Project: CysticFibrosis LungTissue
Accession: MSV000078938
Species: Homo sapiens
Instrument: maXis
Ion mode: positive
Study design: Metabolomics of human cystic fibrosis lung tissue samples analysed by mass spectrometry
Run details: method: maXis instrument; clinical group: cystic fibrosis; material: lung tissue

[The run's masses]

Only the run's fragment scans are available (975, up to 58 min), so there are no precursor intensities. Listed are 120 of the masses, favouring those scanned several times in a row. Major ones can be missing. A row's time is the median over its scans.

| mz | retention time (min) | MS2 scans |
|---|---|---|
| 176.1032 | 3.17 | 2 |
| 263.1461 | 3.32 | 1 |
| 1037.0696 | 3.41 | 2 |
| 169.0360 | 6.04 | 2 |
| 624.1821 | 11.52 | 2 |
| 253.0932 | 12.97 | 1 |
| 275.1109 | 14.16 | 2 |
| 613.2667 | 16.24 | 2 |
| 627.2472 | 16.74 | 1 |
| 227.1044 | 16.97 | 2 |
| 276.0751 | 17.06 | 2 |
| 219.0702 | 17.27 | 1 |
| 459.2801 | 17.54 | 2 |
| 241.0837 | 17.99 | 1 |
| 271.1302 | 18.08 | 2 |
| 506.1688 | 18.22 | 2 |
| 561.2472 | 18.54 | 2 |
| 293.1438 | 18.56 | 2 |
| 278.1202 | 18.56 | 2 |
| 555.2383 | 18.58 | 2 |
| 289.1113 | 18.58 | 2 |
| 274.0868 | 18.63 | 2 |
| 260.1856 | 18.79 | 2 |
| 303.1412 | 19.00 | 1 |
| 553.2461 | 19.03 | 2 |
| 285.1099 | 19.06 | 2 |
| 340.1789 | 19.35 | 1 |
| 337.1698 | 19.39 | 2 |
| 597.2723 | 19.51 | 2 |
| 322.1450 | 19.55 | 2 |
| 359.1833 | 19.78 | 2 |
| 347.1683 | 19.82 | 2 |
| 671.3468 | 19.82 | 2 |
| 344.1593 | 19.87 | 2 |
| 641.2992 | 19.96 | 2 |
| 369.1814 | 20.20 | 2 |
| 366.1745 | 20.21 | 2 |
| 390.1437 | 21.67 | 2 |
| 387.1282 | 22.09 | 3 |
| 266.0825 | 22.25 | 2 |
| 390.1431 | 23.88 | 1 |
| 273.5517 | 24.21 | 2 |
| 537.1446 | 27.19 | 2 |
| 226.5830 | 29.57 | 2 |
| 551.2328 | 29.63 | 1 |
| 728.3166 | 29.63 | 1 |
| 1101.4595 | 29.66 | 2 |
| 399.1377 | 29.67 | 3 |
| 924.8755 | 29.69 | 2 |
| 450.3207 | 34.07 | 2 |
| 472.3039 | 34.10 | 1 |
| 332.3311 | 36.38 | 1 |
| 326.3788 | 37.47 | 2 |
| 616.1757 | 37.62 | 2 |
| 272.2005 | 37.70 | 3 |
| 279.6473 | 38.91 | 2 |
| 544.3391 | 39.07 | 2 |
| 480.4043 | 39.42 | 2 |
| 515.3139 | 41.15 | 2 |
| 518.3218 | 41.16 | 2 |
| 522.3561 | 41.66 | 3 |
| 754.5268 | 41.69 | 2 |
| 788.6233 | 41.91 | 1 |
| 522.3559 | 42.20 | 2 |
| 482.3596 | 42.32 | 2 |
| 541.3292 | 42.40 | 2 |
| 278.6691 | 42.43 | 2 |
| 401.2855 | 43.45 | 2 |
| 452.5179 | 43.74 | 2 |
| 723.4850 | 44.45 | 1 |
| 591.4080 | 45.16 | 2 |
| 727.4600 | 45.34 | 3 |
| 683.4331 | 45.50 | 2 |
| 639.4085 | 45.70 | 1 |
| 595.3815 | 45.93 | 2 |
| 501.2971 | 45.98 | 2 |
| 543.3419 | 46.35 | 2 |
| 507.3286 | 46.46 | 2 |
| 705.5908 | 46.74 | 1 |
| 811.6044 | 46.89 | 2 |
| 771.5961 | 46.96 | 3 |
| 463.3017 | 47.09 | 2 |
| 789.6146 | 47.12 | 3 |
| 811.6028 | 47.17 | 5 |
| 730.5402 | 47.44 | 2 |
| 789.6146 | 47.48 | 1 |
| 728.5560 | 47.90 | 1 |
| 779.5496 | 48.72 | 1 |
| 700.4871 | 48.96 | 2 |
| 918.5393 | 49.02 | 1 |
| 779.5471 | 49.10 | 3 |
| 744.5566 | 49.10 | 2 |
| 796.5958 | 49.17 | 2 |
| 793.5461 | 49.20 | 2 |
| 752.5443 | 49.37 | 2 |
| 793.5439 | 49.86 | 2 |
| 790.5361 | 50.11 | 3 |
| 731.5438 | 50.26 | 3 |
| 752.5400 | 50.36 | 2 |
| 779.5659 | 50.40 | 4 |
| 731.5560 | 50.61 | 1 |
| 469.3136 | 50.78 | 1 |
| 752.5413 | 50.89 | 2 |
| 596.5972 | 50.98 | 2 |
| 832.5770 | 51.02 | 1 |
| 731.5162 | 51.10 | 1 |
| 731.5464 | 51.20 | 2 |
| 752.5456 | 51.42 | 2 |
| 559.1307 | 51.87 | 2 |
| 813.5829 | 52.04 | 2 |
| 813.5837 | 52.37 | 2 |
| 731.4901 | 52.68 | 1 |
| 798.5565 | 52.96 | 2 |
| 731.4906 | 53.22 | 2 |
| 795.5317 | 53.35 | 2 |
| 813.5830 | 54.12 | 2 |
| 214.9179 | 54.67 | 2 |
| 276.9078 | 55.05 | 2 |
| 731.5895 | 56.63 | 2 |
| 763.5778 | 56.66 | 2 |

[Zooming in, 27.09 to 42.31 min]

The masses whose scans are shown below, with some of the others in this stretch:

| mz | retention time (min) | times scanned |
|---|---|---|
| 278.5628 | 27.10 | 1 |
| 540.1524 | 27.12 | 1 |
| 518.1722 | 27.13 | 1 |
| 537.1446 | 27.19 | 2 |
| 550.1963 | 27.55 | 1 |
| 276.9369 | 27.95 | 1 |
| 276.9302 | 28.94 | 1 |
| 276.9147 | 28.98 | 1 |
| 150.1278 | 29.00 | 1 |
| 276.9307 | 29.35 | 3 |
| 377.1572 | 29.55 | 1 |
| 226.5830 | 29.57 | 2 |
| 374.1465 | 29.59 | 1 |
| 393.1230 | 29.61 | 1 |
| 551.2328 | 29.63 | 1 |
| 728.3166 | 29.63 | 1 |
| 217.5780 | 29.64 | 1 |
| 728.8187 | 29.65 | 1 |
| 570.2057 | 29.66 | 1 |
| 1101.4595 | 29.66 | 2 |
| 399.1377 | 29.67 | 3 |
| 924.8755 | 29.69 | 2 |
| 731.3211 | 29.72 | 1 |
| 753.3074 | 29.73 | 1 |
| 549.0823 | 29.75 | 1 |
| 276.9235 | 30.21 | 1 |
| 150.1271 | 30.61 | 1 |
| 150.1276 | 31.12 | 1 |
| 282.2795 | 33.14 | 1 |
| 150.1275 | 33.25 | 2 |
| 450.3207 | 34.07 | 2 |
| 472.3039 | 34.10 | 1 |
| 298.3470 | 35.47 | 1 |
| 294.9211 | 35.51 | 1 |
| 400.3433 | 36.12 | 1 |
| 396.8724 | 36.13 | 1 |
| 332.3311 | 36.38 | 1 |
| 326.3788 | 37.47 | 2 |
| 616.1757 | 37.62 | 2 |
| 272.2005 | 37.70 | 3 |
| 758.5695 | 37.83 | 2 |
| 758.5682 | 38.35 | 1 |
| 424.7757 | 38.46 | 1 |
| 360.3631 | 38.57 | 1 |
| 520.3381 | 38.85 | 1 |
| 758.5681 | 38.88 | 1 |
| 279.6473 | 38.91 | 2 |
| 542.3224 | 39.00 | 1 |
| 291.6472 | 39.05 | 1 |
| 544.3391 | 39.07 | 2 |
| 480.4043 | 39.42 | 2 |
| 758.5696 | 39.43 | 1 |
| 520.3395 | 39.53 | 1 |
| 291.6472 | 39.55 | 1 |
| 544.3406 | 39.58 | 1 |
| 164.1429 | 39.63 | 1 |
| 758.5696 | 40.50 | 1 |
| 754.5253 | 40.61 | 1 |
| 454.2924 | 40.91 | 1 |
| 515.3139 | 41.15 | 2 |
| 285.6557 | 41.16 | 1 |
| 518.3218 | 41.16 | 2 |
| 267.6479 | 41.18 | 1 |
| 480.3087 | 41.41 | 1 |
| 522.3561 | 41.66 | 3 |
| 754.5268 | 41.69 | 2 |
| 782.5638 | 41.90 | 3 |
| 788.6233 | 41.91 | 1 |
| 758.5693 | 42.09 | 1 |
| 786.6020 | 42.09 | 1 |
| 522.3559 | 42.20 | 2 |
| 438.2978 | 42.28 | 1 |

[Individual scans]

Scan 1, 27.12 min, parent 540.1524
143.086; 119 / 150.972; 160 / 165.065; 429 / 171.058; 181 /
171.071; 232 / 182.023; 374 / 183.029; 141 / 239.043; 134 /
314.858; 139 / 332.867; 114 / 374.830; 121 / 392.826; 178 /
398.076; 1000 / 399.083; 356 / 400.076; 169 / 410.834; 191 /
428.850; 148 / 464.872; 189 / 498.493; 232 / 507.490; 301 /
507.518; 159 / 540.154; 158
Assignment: [M+Na]+ of C23H27N5O7S; a weak lead is piperacillin, CCN1CCN(C(=O)NC(C(=O)NC2C(=O)N3C2SC(C)(C)C3C(=O)O)c2ccccc2)C(=O)C1=O or something close to it. (p = 0.61).
Peaks:
  143.086: C11H11+
  540.154: C23H27N5NaO7S+ (precursor)

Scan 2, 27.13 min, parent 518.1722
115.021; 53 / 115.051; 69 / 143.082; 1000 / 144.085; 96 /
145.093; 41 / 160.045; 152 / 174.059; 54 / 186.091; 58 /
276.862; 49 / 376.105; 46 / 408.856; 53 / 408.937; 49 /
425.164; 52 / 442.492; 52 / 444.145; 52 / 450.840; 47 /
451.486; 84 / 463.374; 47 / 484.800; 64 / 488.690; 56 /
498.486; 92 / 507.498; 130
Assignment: Elutes with scan 1, and the two masses fit one molecule, C23H27N5O7S, as [M+Na]+ there and [M+H]+ here. [M+H]+ of C23H27N5O7S; a weak lead is piperacillin, CCN1CCN(C(=O)NC(C(=O)NC2C(=O)N3C2SC(C)(C)C3C(=O)O)c2ccccc2)C(=O)C1=O or something close to it. (p = 0.61).
Peaks:
  115.021: C5H7OS+
  115.051: C4H7N2O2+
  143.082: C6H11N2O2+
  174.059: C7H12NO2S+
  186.091: C12H12NO+
  425.164: C22H25N4O3S+

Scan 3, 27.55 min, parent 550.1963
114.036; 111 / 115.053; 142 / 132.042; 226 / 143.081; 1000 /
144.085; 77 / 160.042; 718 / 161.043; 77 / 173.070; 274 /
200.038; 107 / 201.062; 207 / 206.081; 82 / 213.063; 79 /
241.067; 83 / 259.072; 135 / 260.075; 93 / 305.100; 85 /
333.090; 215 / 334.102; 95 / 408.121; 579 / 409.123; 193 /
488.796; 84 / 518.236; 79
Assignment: [M+H]+ of C24H31N5O8S; a weak lead is CCN1CCN(C(=O)NC(C(=O)NC(C(=O)OC)C2NC(C(=O)O)C(C)(C)S2)c2ccccc2)C(=O)C1=O or something close to it. (p = 0.60). Class: Carboxylic acids and derivatives.
Peaks:
  114.036: C5H8NS+
  115.053: C9H7+
  132.042: C3H6N3O3+
  143.081: C6H11N2O2+
  160.042: C6H10NO2S+
  173.070: C10H9N2O+
  200.038: C8H10NO3S+
  206.081: C11H12NO3+

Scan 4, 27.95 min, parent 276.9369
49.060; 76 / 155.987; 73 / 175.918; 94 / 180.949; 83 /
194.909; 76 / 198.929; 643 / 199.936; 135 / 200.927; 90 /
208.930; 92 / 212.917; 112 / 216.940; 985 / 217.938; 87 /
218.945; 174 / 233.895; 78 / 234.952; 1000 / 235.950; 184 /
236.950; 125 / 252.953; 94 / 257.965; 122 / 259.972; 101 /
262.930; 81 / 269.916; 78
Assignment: Likely inorganic or metal-containing ion. (p = 0.80)

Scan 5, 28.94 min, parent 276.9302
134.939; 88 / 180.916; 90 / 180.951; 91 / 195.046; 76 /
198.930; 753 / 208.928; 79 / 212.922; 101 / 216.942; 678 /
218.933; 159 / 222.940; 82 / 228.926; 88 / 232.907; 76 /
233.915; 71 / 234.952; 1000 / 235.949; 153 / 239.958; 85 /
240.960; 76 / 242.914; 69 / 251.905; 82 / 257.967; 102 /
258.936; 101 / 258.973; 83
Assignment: Likely inorganic or metal-containing ion. (p = 0.80)

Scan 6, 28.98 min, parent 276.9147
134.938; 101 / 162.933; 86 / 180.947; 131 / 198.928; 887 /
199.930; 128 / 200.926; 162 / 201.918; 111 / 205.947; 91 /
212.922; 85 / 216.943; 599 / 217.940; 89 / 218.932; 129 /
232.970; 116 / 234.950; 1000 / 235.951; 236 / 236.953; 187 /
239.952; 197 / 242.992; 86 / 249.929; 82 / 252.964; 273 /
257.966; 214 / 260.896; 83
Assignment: Likely inorganic or metal-containing ion. (p = 0.80)

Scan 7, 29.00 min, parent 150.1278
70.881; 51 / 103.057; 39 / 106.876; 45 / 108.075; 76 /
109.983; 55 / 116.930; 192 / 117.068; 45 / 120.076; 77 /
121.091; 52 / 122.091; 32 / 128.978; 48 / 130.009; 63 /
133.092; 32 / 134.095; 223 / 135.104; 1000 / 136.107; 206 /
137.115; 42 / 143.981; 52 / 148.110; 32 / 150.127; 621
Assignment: Ion formula probably C10H16N+. A better scan would help confirm this. (p = 0.85).
Peaks:
  134.095: C9H12N+
  150.127: C10H16N+ (precursor)

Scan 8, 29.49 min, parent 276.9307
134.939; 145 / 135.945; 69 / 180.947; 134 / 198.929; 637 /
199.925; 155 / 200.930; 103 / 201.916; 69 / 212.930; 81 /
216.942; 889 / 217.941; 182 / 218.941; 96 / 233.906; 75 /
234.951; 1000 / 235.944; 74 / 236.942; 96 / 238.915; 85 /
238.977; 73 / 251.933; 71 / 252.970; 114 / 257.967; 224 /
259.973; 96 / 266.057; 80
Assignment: Likely inorganic or metal-containing ion. (p = 0.80)

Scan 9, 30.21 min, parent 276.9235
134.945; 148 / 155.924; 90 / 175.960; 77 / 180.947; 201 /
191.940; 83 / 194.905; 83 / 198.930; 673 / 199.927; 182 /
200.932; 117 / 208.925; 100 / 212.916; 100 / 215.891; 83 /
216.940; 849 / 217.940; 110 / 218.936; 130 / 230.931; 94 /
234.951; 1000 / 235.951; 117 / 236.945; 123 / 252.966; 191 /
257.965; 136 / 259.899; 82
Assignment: Likely inorganic or metal-containing ion. (p = 0.80)

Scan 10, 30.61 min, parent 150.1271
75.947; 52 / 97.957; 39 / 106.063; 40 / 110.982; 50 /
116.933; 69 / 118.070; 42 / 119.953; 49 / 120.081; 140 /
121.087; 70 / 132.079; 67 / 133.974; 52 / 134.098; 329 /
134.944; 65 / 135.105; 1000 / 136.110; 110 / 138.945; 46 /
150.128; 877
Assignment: Composition C10H16N+; not identified further. (p = 1.00). Class: Pyridines and derivatives.
Peaks:
  120.081: C8H10N+
  134.098: C9H12N+
  150.128: C10H16N+ (precursor)

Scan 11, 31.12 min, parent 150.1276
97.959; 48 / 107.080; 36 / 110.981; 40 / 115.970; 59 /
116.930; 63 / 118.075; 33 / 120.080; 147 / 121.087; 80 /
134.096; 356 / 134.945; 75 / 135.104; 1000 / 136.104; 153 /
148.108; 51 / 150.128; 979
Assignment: Composition C10H16N+; not identified further. (p = 1.00).
Peaks:
  120.080: C8H10N+
  134.096: C9H12N+
  150.128: C10H16N+ (precursor)

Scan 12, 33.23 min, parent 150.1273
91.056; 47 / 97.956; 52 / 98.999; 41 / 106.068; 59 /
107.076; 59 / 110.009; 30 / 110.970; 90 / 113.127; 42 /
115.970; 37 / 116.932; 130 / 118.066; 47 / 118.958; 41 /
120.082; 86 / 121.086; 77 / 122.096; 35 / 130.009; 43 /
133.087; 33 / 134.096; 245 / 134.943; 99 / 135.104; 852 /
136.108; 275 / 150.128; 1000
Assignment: Ion formula probably C10H16N+. A better scan would help confirm this. (p = 0.88).
Peaks:
  91.056: C7H7+
  120.082: C8H10N+
  122.096: C8H12N+
  134.096: C9H12N+
  150.128: C10H16N+ (precursor)

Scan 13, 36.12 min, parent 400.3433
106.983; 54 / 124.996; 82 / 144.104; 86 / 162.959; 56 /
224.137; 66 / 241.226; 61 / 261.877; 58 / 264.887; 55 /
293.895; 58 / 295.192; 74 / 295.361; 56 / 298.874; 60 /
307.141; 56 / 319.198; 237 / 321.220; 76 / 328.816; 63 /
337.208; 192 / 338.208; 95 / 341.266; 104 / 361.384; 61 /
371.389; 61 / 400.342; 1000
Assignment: Ion formula probably C23H46NO4+.

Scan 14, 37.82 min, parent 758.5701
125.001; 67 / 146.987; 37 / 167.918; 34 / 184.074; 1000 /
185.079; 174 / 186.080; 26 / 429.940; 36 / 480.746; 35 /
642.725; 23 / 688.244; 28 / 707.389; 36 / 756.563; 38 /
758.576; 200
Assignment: Tentatively the lipid PC 34:2 (C42H80NO8P, [M+H]+). (p = 0.53).
Peaks:
  125.001: C2H6O4P+
  758.576: C42H81NO8P+ (precursor)

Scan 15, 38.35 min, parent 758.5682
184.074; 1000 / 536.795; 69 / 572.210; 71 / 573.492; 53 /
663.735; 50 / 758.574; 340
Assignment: Likely formula C42H80NO8P ([M+H]+, ion C42H81NO8P+). (p = 0.96). Class: Glycerophospholipids.
Peaks:
  573.492: C37H65O4+
  758.574: C42H81NO8P+ (precursor)

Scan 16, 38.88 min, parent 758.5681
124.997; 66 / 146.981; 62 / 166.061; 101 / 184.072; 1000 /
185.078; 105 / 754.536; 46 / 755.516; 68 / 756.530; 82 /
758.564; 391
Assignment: Tentatively the lipid PC 34:2 (C42H80NO8P, [M+H]+). (p = 0.53).
Peaks:
  166.061: C5H13NO3P+
  758.564: C42H81NO8P+ (precursor)

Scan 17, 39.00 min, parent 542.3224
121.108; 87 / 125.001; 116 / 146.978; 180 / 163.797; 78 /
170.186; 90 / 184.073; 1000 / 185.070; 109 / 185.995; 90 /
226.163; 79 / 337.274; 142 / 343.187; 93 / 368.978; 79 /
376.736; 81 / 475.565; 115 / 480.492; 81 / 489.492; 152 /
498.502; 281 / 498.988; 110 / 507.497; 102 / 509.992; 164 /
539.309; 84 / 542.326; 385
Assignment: Tentatively the lipid LPC 20:5 (C28H48NO7P, [M+H]+). (p = 0.58).
Peaks:
  125.001: C2H6O4P+
  185.995: C6H5NO4P+
  337.274: C21H37O3+
  343.187: C14H32O7P+
  542.326: C28H49NO7P+ (precursor)

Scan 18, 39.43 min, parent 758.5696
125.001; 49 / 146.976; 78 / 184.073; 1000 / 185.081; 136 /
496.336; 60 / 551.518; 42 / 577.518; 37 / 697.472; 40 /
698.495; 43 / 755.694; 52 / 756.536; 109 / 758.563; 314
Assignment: Tentatively the lipid PC 34:2 (C42H80NO8P, [M+H]+). (p = 0.52).
Peaks:
  125.001: C2H6O4P+
  185.081: C9H13O4+
  496.336: C24H51NO7P+
  551.518: C39H67O+
  758.563: C42H81NO8P+ (precursor)

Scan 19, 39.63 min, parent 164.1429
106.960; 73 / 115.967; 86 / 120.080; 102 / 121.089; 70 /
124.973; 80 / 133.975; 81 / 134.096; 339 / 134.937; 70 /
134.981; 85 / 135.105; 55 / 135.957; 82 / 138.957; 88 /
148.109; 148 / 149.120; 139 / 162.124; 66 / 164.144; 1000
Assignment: Likely formula C11H17N ([M+H]+, ion C11H18N+).

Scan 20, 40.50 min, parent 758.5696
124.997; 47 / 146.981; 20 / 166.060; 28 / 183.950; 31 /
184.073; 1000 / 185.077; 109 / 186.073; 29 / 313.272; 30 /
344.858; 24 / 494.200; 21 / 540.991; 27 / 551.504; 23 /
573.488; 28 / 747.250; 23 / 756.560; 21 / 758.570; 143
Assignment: Tentatively the lipid PC 34:2 (C42H80NO8P, [M+H]+). (p = 0.52)

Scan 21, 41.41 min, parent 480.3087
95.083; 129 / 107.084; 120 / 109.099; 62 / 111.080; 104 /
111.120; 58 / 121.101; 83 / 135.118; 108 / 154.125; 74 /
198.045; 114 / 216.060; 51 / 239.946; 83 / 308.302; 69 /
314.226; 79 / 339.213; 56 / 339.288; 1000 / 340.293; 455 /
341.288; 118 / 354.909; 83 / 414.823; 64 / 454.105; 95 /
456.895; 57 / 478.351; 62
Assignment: Probably LPE 18:1, C23H46NO7P, as [M+H]+. (p = 0.79).
Peaks:
  107.084: C8H11+
  111.080: C7H11O+
  121.101: C9H13+
  135.118: C10H15+
  339.288: C21H39O3+

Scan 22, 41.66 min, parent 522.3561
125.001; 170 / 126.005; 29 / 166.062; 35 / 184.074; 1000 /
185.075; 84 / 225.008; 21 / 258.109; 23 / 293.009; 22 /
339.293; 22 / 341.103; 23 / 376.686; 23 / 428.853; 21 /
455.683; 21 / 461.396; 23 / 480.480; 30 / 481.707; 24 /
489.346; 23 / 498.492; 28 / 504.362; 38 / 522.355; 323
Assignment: Composition C26H53NO7P+; not identified further. (p = 1.00).
Peaks:
  125.001: C2H6O4P+
  522.355: C26H53NO7P+ (precursor)

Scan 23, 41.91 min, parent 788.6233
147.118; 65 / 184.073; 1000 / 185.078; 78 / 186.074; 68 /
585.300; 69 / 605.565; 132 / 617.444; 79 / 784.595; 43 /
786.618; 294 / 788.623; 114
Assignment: Likely formula C44H86NO8P ([M+H]+, ion C44H87NO8P+). (p = 0.82).
Peaks:
  147.118: C11H15+

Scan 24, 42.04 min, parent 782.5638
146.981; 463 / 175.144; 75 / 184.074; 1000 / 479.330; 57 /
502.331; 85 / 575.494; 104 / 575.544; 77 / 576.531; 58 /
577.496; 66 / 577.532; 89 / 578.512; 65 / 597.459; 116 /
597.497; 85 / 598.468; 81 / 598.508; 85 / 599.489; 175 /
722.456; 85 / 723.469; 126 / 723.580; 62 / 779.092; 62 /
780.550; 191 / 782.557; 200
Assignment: Ion formula probably C42H82NNaO8P+. (p = 0.69). Class: Glycerophospholipids.
Peaks:
  146.981: C2H5NaO4P+

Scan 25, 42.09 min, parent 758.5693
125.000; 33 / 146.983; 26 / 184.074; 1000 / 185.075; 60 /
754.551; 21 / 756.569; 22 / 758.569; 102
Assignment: Tentatively the lipid PC 34:2 (C42H80NO8P, [M+H]+). (p = 0.53)

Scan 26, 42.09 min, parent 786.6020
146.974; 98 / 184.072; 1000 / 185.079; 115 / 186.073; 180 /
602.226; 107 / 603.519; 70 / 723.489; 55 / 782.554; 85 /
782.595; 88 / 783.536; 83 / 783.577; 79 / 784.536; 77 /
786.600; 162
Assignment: Composition C44H85NO8P+; not identified further. (p = 0.99) Class: Glycerophospholipids.

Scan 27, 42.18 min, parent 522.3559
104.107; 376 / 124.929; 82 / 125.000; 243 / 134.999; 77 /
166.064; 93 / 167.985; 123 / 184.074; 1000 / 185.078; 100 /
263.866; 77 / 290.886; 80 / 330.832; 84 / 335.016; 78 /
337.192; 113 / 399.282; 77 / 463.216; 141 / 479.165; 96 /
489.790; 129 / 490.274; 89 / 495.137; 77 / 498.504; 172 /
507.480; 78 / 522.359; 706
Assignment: Composition C26H53NO7P+; not identified further. (p = 0.99).
Peaks:
  104.107: C5H14NO+
  125.000: C2H6O4P+
  522.359: C26H53NO7P+ (precursor)

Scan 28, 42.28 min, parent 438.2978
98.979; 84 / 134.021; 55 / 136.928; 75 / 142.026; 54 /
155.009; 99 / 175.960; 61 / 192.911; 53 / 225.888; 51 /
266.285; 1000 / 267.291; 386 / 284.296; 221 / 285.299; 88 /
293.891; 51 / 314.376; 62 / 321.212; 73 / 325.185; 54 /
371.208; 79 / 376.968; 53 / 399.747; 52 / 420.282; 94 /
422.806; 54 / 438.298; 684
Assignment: Likely formula C21H44NO6P ([M+H]+, ion C21H45NO6P+). (p = 0.90). Class: Glycerophospholipids.
Peaks:
  142.026: C2H9NO4P+
  266.285: C18H36N+
  284.296: C18H38NO+
  438.298: C21H45NO6P+ (precursor)

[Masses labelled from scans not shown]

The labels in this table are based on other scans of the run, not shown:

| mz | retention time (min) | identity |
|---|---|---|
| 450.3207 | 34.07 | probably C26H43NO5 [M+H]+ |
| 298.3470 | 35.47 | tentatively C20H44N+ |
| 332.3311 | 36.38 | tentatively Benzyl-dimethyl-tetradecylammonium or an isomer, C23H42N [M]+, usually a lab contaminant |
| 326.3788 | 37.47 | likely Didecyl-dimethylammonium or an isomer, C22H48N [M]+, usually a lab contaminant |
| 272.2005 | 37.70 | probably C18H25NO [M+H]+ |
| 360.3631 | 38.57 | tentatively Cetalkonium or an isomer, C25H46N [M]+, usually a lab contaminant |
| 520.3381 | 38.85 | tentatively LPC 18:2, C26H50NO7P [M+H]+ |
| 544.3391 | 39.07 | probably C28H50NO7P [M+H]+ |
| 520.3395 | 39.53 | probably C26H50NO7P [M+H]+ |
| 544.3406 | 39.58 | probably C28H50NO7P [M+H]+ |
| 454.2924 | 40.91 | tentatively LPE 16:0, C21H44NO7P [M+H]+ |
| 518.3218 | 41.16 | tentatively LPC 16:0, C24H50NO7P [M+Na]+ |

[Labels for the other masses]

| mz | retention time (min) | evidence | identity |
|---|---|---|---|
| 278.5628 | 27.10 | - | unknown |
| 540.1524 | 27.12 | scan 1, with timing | probably [M+Na]+ of the molecule that gives 518.1722 (tentatively piperacillin or an isomer) |
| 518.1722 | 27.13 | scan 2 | tentatively piperacillin or an isomer, C23H27N5O7S [M+H]+ |
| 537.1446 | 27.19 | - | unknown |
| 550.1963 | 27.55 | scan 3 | tentatively CCN1CCN(C(=O)NC(C(=O)NC(C(=O)OC)C2NC(C(=O)O)C(C)(C)S2)c2ccccc2)C(=O)C1=O or an isomer, C24H31N5O8S [M+H]+ |
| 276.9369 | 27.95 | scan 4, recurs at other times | probably an inorganic or metal-containing ion (perhaps background, or a peak's tail) |
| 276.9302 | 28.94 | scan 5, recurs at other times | probably an inorganic or metal-containing ion (perhaps background, or a peak's tail) |
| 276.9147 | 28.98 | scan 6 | probably an inorganic or metal-containing ion |
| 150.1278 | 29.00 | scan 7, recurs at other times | tentatively C10H16N+ (perhaps background, or a peak's tail) |
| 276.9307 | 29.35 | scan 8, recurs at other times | probably an inorganic or metal-containing ion (perhaps background, or a peak's tail) |
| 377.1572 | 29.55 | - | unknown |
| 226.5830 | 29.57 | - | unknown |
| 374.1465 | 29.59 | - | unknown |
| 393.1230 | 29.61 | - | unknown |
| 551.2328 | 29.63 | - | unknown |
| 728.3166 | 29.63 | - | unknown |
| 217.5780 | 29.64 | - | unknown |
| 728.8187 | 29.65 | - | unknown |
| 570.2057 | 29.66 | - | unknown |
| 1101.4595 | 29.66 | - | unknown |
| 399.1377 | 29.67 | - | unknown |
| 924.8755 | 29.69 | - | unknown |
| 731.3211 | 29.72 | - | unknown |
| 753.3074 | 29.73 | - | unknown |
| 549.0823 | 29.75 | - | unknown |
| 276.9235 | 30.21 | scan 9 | probably an inorganic or metal-containing ion |
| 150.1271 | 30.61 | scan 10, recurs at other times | C10H16N+ (perhaps background, or a peak's tail) |
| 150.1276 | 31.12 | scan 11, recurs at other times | C10H16N+ (perhaps background, or a peak's tail) |
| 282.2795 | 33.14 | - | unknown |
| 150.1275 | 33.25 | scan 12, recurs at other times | tentatively C10H16N+ (perhaps background, or a peak's tail) |
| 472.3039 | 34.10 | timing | probably [M+Na]+ of the molecule that gives 450.3207 (C26H43NO5) |
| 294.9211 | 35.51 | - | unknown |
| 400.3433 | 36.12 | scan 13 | tentatively C23H46NO4+ |
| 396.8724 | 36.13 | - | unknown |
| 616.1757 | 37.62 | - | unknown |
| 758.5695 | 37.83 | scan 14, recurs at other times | tentatively PC 34:2, C42H80NO8P [M+H]+ (perhaps background, or a peak's tail) |
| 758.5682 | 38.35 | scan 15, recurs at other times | probably C42H80NO8P [M+H]+ (perhaps background, or a peak's tail) |
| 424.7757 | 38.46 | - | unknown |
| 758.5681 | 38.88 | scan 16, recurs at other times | tentatively PC 34:2, C42H80NO8P [M+H]+ (perhaps background, or a peak's tail) |
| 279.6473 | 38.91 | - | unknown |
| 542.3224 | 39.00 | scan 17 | tentatively LPC 20:5, C28H48NO7P [M+H]+ |
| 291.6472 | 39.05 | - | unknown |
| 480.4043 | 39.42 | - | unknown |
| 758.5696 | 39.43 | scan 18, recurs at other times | tentatively PC 34:2, C42H80NO8P [M+H]+ (perhaps background, or a peak's tail) |
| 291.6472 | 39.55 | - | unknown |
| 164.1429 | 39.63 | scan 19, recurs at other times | probably C11H17N [M+H]+ (perhaps background, or a peak's tail) |
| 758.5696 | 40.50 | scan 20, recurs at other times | tentatively PC 34:2, C42H80NO8P [M+H]+ (perhaps background, or a peak's tail) |
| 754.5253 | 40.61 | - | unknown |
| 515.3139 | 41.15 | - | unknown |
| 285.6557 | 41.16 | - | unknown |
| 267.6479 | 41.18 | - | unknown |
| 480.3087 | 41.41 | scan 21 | likely LPE 18:1, C23H46NO7P [M+H]+ |
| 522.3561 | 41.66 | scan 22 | C26H53NO7P+ |
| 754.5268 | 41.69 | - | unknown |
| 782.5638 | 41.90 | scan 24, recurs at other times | tentatively C42H82NNaO8P+ (perhaps background, or a peak's tail) |
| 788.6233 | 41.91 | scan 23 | probably C44H86NO8P [M+H]+ |
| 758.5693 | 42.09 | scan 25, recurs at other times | tentatively PC 34:2, C42H80NO8P [M+H]+ (perhaps background, or a peak's tail) |
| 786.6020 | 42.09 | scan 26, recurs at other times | C44H85NO8P+ (perhaps background, or a peak's tail) |
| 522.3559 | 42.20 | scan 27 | C26H53NO7P+ |
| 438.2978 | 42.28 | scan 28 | probably C21H44NO6P [M+H]+ |

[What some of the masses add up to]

- At 27.13 min, 2 masses probably come from one molecule, tentatively piperacillin or an isomer (C23H27N5O7S): 518.1722 [M+H]+ and 540.1524 [M+Na]+.
- At 34.07 min, 2 masses probably come from one molecule, C26H43NO5: 450.3207 [M+H]+ and 472.3039 [M+Na]+.